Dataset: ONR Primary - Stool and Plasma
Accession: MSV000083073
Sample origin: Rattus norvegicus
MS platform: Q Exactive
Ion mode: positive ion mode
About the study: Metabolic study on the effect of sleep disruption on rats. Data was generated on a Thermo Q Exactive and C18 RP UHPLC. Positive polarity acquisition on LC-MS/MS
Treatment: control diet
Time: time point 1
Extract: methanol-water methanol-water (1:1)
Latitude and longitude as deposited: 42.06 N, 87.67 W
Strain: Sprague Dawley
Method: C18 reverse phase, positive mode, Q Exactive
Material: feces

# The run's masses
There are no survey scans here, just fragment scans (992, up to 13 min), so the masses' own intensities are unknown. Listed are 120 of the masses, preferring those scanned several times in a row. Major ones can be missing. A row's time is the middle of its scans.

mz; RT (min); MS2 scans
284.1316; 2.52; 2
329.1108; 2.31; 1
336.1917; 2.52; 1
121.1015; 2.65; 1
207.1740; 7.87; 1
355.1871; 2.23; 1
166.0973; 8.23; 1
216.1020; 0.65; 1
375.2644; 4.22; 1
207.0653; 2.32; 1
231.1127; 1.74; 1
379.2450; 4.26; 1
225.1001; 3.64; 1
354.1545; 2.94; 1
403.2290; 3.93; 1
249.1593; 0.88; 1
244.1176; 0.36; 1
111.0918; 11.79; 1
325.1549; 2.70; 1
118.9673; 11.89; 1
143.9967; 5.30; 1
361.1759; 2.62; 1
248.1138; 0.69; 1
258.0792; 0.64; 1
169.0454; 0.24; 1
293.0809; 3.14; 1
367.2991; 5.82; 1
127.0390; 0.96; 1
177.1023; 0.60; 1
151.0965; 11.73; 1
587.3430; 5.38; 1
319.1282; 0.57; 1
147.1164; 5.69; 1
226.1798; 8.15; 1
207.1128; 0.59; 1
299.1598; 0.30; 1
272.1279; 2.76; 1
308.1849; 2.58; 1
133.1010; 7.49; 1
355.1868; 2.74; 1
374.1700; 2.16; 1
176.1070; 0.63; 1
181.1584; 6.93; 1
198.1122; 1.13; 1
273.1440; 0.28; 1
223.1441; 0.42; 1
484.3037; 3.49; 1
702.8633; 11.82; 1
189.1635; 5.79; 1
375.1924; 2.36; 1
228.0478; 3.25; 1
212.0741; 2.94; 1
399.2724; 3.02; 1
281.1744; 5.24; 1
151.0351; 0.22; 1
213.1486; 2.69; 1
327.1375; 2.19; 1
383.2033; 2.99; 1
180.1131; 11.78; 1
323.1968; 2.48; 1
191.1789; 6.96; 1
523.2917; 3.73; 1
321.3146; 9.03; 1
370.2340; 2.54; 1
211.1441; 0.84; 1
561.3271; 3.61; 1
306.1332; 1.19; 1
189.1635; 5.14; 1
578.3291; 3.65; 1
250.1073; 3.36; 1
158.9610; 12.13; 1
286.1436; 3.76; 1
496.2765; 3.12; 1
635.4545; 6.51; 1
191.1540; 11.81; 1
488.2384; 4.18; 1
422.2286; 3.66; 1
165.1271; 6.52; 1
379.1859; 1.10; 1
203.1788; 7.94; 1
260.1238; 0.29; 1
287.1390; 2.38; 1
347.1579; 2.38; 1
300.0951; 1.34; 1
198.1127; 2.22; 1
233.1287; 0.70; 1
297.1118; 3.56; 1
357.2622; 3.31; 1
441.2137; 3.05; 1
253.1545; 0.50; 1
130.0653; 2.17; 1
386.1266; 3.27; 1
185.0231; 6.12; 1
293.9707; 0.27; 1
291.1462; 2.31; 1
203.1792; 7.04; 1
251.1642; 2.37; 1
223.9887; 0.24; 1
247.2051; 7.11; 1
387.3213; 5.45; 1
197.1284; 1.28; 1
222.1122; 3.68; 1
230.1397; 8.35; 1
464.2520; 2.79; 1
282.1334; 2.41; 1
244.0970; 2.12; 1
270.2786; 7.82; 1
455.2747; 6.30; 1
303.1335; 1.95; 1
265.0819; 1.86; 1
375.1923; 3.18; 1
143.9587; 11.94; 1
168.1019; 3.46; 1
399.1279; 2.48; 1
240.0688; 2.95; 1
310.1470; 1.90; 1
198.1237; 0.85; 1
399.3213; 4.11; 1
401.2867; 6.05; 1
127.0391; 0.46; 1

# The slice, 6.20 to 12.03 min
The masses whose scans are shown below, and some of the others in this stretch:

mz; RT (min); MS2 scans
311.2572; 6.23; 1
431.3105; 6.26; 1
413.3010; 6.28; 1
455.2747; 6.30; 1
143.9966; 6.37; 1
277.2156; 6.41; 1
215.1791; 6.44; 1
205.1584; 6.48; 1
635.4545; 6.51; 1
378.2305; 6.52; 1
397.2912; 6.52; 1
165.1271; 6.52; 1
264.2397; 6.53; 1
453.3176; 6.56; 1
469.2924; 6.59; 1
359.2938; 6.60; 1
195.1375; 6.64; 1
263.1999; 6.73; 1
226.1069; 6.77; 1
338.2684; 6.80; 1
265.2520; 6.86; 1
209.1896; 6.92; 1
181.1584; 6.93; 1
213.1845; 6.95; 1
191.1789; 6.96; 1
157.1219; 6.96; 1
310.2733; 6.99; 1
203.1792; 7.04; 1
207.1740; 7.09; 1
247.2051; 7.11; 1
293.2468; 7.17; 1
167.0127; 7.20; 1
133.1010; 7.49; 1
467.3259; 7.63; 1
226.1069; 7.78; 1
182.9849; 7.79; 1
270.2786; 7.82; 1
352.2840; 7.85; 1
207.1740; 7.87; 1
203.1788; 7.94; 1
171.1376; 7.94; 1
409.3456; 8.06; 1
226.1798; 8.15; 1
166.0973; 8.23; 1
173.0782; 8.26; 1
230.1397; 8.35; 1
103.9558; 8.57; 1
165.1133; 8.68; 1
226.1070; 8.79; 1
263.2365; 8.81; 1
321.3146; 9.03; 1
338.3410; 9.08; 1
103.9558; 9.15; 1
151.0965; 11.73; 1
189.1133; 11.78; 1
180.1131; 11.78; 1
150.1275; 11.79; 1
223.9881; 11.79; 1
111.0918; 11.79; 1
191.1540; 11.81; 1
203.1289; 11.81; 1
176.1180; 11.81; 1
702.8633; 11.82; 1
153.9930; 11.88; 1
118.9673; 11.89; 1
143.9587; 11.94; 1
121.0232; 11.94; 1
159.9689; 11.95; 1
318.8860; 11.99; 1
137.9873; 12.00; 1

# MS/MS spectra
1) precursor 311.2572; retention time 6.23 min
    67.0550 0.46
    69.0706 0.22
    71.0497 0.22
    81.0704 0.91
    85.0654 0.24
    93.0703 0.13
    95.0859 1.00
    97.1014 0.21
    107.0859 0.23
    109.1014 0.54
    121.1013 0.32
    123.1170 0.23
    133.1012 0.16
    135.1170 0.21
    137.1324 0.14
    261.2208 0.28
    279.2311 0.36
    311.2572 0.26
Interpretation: Ion formula C19H35O3+; adduct and structure open. Confidence 1.00.
Assigned peaks:
- 311.2572 = precursor
- 279.2311 = C18H31O2+
- 261.2208 = C18H29O+
- 137.1324 = C10H17+
- 135.1170 = C10H15+
- 133.1012 = C10H13+
- 123.1170 = C9H15+
- 121.1013 = C9H13+
- 109.1014 = C8H13+
- 107.0859 = C8H11+
- 97.1014 = C7H13+
- 95.0859 = C7H11+
- 93.0703 = C7H9+
- 85.0654 = C5H9O+
- 81.0704 = C6H9+
- 71.0497 = C4H7O+
- 69.0706 = C5H9+
- 67.0550 = C5H7+

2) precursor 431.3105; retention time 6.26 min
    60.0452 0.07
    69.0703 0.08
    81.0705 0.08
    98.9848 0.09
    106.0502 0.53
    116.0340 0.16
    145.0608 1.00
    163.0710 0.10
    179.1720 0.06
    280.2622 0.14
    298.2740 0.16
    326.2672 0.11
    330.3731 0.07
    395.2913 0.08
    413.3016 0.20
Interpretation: Ion C22H43N2O6+, likely [M+H]+ of C22H42N2O6; structure open. Confidence 0.98.
Assigned peaks:
- 413.3016 = C22H41N2O5+
- 395.2913 = C22H39N2O4+
- 298.2740 = C18H36NO2+
- 163.0710 = C5H11N2O4+
- 145.0608 = C5H9N2O3+
- 116.0340 = C4H6NO3+
- 106.0502 = C3H8NO3+
- 81.0705 = C6H9+
- 69.0703 = C5H9+
- 60.0452 = C2H6NO+

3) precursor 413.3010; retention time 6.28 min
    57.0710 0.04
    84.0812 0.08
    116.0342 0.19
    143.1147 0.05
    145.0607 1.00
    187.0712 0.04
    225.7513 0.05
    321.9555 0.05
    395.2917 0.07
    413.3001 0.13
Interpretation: Elutes with scan 2, and the two masses fit one molecule, C22H42N2O6, as [M+H]+ there and [M+H-H2O]+ here. The ion is then C22H41N2O5+.
Assigned peaks:
- 413.3001 = precursor
- 395.2917 = C22H39N2O4+
- 187.0712 = C7H11N2O4+
- 145.0607 = C5H9N2O3+
- 116.0342 = C4H6NO3+
- 84.0812 = C5H10N+

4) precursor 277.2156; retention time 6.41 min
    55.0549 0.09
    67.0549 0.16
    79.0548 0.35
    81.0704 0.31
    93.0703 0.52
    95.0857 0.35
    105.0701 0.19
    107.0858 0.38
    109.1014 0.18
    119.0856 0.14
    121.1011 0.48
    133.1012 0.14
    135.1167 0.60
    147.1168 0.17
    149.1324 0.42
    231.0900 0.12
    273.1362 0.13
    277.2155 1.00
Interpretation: C18H30O3, seen as [M+H-H2O]+: FA 18:3;O.
Assigned peaks:
- 277.2155 = precursor
- 149.1324 = C11H17+
- 147.1168 = C11H15+
- 135.1167 = C10H15+
- 133.1012 = C10H13+
- 121.1011 = C9H13+
- 119.0856 = C9H11+
- 109.1014 = C8H13+
- 107.0858 = C8H11+
- 105.0701 = C8H9+
- 95.0857 = C7H11+
- 93.0703 = C7H9+
- 81.0704 = C6H9+
- 79.0548 = C6H7+
- 67.0549 = C5H7+
- 55.0549 = C4H7+

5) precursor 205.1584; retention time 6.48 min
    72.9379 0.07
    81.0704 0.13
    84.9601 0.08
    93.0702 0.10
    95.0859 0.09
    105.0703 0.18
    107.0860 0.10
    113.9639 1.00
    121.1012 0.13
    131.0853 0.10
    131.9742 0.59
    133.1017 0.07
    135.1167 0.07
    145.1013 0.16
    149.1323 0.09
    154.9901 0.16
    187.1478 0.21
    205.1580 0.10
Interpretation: Ion formula C14H21O+; adduct and structure open. Some main peaks are unassigned, so the spectrum may be mixed.

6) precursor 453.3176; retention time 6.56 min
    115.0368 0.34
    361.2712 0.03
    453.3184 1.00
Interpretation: Ion formula C24H46NaO6+; adduct and structure open. Confidence 0.92.
Assigned peaks:
- 453.3184 = precursor
- 361.2712 = C21H38NaO3+
- 115.0368 = C3H8NaO3+

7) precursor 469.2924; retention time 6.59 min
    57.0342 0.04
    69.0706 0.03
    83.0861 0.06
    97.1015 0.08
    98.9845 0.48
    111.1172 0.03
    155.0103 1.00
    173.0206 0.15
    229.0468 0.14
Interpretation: [M+H]+ of LPG O-16:1, C22H45O8P. Confidence 0.92.
Assigned peaks:
- 229.0468 = C6H14O7P+
- 173.0206 = C3H10O6P+
- 155.0103 = C3H8O5P+
- 98.9845 = H4O4P+
- 97.1015 = C7H13+
- 83.0861 = C6H11+

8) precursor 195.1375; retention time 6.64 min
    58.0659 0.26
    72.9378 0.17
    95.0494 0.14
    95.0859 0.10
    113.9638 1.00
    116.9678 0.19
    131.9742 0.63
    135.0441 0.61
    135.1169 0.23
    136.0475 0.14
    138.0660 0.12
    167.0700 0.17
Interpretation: Ion C12H19O2+, likely [M+H]+ of C12H18O2; structure open. Some main peaks are unassigned, so the spectrum may be mixed.

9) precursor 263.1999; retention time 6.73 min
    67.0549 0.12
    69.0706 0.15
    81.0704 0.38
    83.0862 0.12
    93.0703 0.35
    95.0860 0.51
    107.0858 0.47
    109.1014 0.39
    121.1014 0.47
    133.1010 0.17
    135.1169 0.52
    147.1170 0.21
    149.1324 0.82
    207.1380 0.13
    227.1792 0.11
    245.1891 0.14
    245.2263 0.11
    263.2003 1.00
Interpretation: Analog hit: FA 18:3;O | [M+H-H2O]+ | delta -14.0157 | -CH2. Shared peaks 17, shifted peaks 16. That gives C17H27O2+. Treat the relationship as a lead only.
Assigned peaks:
- 263.2003 = precursor
- 245.1891 = C17H25O+
- 227.1792 = C17H23+
- 207.1380 = C13H19O2+
- 149.1324 = C11H17+
- 147.1170 = C11H15+
- 135.1169 = C10H15+
- 133.1010 = C10H13+
- 121.1014 = C9H13+
- 109.1014 = C8H13+
- 107.0858 = C8H11+
- 95.0860 = C7H11+
- 93.0703 = C7H9+
- 83.0862 = C6H11+
- 81.0704 = C6H9+
- 69.0706 = C5H9+
- 67.0549 = C5H7+

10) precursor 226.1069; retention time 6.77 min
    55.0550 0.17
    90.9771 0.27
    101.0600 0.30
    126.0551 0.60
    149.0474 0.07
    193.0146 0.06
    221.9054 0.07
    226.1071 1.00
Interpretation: Best ion formula, uncertain: C11H16NO4+. Confidence 0.63.
Structure candidates for C11H15NO4 [M+H]+, most likely first:
- 5-(3-hydroxy-2-methyl-4-oxo-1-pyridinyl)pentanoic acid, Cc1c(O)c(=O)ccn1CCCCC(=O)O (20%)
- not listed (80%)
Assigned peaks:
- 226.1071 = precursor
- 149.0474 = C8H7NO2+•
- 126.0551 = C6H8NO2+
- 101.0600 = C5H9O2+
- 55.0550 = C4H7+

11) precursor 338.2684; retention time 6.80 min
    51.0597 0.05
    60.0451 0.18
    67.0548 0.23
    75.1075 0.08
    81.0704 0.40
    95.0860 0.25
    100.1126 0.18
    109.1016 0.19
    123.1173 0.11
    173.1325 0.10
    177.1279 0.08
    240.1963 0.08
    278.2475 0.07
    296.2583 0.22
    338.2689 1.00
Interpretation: Ion formula C20H36NO3+; adduct and structure open. Confidence 0.99.
Assigned peaks:
- 338.2689 = precursor
- 296.2583 = C18H34NO2+
- 278.2475 = C18H32NO+
- 240.1963 = C14H26NO2+
- 177.1279 = C12H17O+
- 173.1325 = C13H17+
- 123.1173 = C9H15+
- 109.1016 = C8H13+
- 100.1126 = C6H14N+
- 95.0860 = C7H11+
- 81.0704 = C6H9+
- 67.0548 = C5H7+
- 60.0451 = C2H6NO+

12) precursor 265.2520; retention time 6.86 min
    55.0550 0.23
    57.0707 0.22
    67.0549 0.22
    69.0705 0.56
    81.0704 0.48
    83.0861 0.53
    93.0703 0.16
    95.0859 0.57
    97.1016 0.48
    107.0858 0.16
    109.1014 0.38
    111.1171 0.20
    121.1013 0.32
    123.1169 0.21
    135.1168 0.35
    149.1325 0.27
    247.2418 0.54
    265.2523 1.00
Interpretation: Ion formula C18H33O+; adduct and structure open. Confidence 1.00. Class: Fatty Acyls.
Assigned peaks:
- 265.2523 = precursor
- 247.2418 = C18H31+
- 149.1325 = C11H17+
- 135.1168 = C10H15+
- 123.1169 = C9H15+
- 121.1013 = C9H13+
- 111.1171 = C8H15+
- 109.1014 = C8H13+
- 107.0858 = C8H11+
- 97.1016 = C7H13+
- 95.0859 = C7H11+
- 93.0703 = C7H9+
- 83.0861 = C6H11+
- 81.0704 = C6H9+
- 69.0705 = C5H9+
- 67.0549 = C5H7+
- 57.0707 = C4H9+
- 55.0550 = C4H7+

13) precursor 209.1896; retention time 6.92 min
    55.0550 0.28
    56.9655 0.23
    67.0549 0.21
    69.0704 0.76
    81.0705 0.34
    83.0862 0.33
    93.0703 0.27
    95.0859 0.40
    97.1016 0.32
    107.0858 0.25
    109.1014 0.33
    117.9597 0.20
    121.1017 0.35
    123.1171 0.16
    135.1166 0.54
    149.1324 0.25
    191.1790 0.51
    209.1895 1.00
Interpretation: Ion formula C14H25O+; adduct and structure open. Confidence 1.00. Class: Fatty Acyls.
Assigned peaks:
- 209.1895 = precursor
- 191.1790 = C14H23+
- 149.1324 = C11H17+
- 135.1166 = C10H15+
- 123.1171 = C9H15+
- 121.1017 = C9H13+
- 109.1014 = C8H13+
- 107.0858 = C8H11+
- 97.1016 = C7H13+
- 95.0859 = C7H11+
- 93.0703 = C7H9+
- 83.0862 = C6H11+
- 81.0705 = C6H9+
- 69.0704 = C5H9+
- 67.0549 = C5H7+
- 55.0550 = C4H7+

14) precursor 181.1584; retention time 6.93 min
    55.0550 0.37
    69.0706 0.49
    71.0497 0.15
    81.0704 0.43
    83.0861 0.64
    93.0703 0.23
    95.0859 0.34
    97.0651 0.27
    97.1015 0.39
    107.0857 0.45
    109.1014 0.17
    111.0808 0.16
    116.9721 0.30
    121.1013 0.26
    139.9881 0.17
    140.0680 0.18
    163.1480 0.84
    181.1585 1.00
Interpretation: Ion formula C12H21O+; adduct and structure open. Confidence 1.00.
Assigned peaks:
- 181.1585 = precursor
- 163.1480 = C12H19+
- 121.1013 = C9H13+
- 111.0808 = C7H11O+
- 109.1014 = C8H13+
- 107.0857 = C8H11+
- 97.1015 = C7H13+
- 97.0651 = C6H9O+
- 95.0859 = C7H11+
- 93.0703 = C7H9+
- 83.0861 = C6H11+
- 81.0704 = C6H9+
- 71.0497 = C4H7O+
- 69.0706 = C5H9+
- 55.0550 = C4H7+

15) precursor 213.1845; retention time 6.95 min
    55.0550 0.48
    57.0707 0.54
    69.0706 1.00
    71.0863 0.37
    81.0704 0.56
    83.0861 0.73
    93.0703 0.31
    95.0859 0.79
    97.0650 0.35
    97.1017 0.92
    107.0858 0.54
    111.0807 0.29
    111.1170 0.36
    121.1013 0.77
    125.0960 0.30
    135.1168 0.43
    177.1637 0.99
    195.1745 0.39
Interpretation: Ion formula C13H25O2+; adduct and structure open. Confidence 1.00.
Structure candidates, most likely first:
- 13-Hydroxytridecanoic acid, O=C(O)CCCCCCCCCCCCO as [M+H-H2O]+ (4%)
- delta-Tridecalactone, CCCCCCCCC1CCCC(=O)O1 as [M+H]+ (4%)
- 8-hydroxytridecanoic acid, CCCCCC(O)CCCCCCC(=O)O as [M+H-H2O]+ (3%)
- not listed (89%)
Assigned peaks:
- 195.1745 = C13H23O+
- 177.1637 = C13H21+
- 135.1168 = C10H15+
- 125.0960 = C8H13O+
- 111.1170 = C8H15+
- 111.0807 = C7H11O+
- 107.0858 = C8H11+
- 97.1017 = C7H13+
- 97.0650 = C6H9O+
- 95.0859 = C7H11+
- 93.0703 = C7H9+
- 83.0861 = C6H11+
- 81.0704 = C6H9+
- 71.0863 = C5H11+
- 69.0706 = C5H9+
- 57.0707 = C4H9+
- 55.0550 = C4H7+

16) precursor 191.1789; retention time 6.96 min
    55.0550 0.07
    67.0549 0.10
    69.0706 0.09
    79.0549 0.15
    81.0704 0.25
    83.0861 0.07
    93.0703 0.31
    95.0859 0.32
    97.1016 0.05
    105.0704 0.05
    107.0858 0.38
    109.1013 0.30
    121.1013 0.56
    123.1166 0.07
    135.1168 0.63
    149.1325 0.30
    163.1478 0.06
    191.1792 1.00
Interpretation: Ion formula C14H23+; adduct and structure open. Confidence 1.00.
Assigned peaks:
- 191.1792 = precursor
- 163.1478 = C12H19+
- 149.1325 = C11H17+
- 135.1168 = C10H15+
- 123.1166 = C9H15+
- 121.1013 = C9H13+
- 109.1013 = C8H13+
- 107.0858 = C8H11+
- 105.0704 = C8H9+
- 97.1016 = C7H13+
- 95.0859 = C7H11+
- 93.0703 = C7H9+
- 83.0861 = C6H11+
- 81.0704 = C6H9+
- 79.0549 = C6H7+
- 69.0706 = C5H9+
- 67.0549 = C5H7+
- 55.0550 = C4H7+

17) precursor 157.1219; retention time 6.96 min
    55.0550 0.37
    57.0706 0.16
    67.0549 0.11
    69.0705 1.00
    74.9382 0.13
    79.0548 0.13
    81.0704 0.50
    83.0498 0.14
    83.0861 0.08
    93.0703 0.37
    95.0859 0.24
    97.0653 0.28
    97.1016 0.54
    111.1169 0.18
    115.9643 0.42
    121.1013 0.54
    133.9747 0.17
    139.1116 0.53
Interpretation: Ion C9H17O2+, likely [M+H]+ of C9H16O2; structure open. Confidence 0.91.
Structure candidates for C9H16O2 [M+H]+, most likely first:
- Delta-nonalactone, CCCCC1CCCC(=O)O1 (10%)
- Allyl hexanoate, C=CCOC(=O)CCCCC (8%)
- Hept-trans-2-en-1-yl acetate, CCCCC=CCOC(C)=O (6%)
- 8-ethyloxocan-2-one, CCC1CCCCCC(=O)O1 (6%)
- -Nonanolactone, CCCCCC1CCC(=O)O1 (5%)
- not listed (65%)
Assigned peaks:
- 139.1116 = C9H15O+
- 121.1013 = C9H13+
- 111.1169 = C8H15+
- 97.1016 = C7H13+
- 97.0653 = C6H9O+
- 95.0859 = C7H11+
- 93.0703 = C7H9+
- 83.0861 = C6H11+
- 83.0498 = C5H7O+
- 81.0704 = C6H9+
- 79.0548 = C6H7+
- 69.0705 = C5H9+
- 67.0549 = C5H7+
- 57.0706 = C4H9+
- 55.0550 = C4H7+

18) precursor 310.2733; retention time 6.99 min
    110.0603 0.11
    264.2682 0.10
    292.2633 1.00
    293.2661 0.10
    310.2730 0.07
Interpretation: Ion formula C19H36NO2+; adduct and structure open. Confidence 1.00.
Assigned peaks:
- 310.2730 = precursor
- 292.2633 = C19H34NO+
- 264.2682 = C18H34N+
- 110.0603 = C6H8NO+

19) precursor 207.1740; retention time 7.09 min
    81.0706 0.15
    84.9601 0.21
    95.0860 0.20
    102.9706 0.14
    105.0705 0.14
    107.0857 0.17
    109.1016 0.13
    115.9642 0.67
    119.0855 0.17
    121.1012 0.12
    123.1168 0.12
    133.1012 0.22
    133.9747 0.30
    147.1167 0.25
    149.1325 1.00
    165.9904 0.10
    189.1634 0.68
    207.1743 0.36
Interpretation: Ion formula C14H23O+; adduct and structure open. Confidence 1.00.
Assigned peaks:
- 207.1743 = precursor
- 189.1634 = C14H21+
- 149.1325 = C11H17+
- 147.1167 = C11H15+
- 133.1012 = C10H13+
- 123.1168 = C9H15+
- 121.1012 = C9H13+
- 119.0855 = C9H11+
- 109.1016 = C8H13+
- 107.0857 = C8H11+
- 105.0705 = C8H9+
- 95.0860 = C7H11+
- 81.0706 = C6H9+

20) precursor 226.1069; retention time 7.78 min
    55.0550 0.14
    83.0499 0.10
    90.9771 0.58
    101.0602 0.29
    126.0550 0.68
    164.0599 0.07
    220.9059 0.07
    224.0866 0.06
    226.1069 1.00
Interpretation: Best ion formula, uncertain: C11H16NO4+. Confidence 0.63.
Structure candidates for C11H15NO4 [M+H]+, most likely first:
- 5-(3-hydroxy-2-methyl-4-oxo-1-pyridinyl)pentanoic acid, Cc1c(O)c(=O)ccn1CCCCC(=O)O (19%)
- not listed (81%)
Assigned peaks:
- 226.1069 = precursor
- 126.0550 = C6H8NO2+
- 101.0602 = C5H9O2+
- 83.0499 = C5H7O+
- 55.0550 = C4H7+

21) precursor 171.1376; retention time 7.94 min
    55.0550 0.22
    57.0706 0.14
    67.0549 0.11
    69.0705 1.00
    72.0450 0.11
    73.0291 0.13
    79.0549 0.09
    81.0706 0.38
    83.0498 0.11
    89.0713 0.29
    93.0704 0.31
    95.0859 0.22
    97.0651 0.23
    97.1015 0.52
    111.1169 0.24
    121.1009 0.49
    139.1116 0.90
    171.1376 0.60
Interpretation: A weak lead: FA 9:1 methyl ester, C10H18O2, [M+H]+. Confidence 0.51.
Assigned peaks:
- 171.1376 = precursor
- 139.1116 = C9H15O+
- 121.1009 = C9H13+
- 111.1169 = C8H15+
- 97.1015 = C7H13+
- 97.0651 = C6H9O+
- 95.0859 = C7H11+
- 93.0704 = C7H9+
- 83.0498 = C5H7O+
- 81.0706 = C6H9+
- 79.0549 = C6H7+
- 73.0291 = C3H5O2+
- 69.0705 = C5H9+
- 67.0549 = C5H7+
- 57.0706 = C4H9+
- 55.0550 = C4H7+

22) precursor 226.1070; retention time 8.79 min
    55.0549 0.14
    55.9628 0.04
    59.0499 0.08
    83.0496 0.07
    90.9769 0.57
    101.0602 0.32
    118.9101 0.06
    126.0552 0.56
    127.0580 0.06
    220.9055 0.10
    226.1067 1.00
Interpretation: Best ion formula, uncertain: C11H16NO4+. Confidence 0.63.
Structure candidates for C11H15NO4 [M+H]+, most likely first:
- 5-(3-hydroxy-2-methyl-4-oxo-1-pyridinyl)pentanoic acid, Cc1c(O)c(=O)ccn1CCCCC(=O)O (19%)
- not listed (81%)
Assigned peaks:
- 226.1067 = precursor
- 126.0552 = C6H8NO2+
- 101.0602 = C5H9O2+
- 83.0496 = C5H7O+
- 59.0499 = C3H7O+
- 55.0549 = C4H7+

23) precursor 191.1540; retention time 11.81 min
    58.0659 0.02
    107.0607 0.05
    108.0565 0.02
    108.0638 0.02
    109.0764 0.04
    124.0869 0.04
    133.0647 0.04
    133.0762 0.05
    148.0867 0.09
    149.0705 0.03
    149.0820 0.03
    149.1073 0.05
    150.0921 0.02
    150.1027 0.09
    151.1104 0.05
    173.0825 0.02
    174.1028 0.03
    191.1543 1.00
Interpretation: Ion formula C12H19N2+; adduct and structure open. This ion alone may not settle the call.

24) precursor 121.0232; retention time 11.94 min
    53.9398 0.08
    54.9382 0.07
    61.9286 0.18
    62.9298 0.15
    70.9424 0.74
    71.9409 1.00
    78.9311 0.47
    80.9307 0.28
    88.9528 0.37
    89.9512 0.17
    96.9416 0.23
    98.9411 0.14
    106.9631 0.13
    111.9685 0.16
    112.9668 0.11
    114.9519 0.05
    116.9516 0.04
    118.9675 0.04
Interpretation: Likely inorganic or metal-containing ion. Confidence 0.80.

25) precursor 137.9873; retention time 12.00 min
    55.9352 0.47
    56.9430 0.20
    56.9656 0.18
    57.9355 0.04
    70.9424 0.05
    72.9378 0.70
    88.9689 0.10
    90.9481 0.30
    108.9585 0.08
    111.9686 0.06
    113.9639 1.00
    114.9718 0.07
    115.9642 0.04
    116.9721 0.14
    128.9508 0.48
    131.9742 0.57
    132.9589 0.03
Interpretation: Likely inorganic or metal-containing ion. Confidence 0.80.

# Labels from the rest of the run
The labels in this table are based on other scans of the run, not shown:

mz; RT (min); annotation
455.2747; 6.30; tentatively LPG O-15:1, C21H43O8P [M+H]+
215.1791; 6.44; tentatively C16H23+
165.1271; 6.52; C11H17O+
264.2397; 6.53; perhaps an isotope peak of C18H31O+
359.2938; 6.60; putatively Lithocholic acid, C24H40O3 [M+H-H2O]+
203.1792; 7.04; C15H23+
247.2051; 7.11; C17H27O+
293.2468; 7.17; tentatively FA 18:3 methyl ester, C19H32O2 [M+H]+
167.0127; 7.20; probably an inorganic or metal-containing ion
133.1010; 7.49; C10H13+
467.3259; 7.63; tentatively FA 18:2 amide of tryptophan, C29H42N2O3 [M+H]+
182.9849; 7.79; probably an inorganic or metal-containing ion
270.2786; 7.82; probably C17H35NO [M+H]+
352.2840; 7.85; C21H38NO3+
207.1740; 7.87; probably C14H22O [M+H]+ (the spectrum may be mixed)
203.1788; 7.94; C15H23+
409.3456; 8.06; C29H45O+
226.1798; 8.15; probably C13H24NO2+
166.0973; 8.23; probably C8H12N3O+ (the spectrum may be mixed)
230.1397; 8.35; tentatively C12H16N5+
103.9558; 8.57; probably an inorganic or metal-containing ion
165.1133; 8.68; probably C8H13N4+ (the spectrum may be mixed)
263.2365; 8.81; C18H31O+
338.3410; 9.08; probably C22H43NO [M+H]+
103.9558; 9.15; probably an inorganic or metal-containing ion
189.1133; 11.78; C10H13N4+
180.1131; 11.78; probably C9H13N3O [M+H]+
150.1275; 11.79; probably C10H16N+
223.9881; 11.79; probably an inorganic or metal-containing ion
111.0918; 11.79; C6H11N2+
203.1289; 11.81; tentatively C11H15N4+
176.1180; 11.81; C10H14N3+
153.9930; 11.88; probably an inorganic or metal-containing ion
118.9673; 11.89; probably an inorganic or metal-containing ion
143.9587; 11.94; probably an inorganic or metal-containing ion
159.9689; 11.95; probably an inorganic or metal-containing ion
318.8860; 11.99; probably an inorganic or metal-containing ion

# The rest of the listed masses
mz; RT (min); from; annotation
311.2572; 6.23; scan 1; C19H35O3+
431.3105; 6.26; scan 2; probably C22H42N2O6 [M+H]+
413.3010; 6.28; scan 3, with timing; probably [M+H-H2O]+ of the molecule that gives 431.3105 (C22H42N2O6)
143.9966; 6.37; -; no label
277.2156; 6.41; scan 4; putatively FA 18:3;O, C18H30O3 [M+H-H2O]+
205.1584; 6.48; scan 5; probably C14H21O+ (the spectrum may be mixed)
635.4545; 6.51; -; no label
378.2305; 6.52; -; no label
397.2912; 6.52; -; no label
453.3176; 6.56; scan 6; C24H46NaO6+
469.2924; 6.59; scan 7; LPG O-16:1, C22H45O8P [M+H]+
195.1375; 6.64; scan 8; probably C12H18O2 [M+H]+ (the spectrum may be mixed)
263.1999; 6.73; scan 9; C17H27O2+
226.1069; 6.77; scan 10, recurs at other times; tentatively C11H16NO4+ (perhaps background, or a peak's tail)
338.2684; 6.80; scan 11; C20H36NO3+
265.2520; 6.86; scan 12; C18H33O+
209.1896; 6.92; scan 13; C14H25O+
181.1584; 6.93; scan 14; C12H21O+
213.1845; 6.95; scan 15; C13H25O2+
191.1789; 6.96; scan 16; C14H23+
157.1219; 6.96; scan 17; probably C9H16O2 [M+H]+
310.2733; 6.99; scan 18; C19H36NO2+
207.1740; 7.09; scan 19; C14H23O+
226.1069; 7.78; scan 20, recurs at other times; tentatively C11H16NO4+ (perhaps background, or a peak's tail)
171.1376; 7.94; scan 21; tentatively FA 9:1 methyl ester, C10H18O2 [M+H]+
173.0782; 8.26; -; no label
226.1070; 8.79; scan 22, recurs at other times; tentatively C11H16NO4+ (perhaps background, or a peak's tail)
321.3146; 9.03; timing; probably [M+H-NH3]+ of the molecule that gives 338.3410 (C22H43NO)
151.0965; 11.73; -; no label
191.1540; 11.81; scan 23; probably C12H19N2+
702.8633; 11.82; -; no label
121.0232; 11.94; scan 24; probably an inorganic or metal-containing ion
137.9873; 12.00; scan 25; probably an inorganic or metal-containing ion

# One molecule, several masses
- At 6.26 min, 2 masses probably come from one molecule, C22H42N2O6: 431.3105 [M+H]+ and 413.3010 [M+H-H2O]+.
- At 9.08 min, 2 masses probably come from one molecule, C22H43NO: 338.3410 [M+H]+ and 321.3146 [M+H-NH3]+.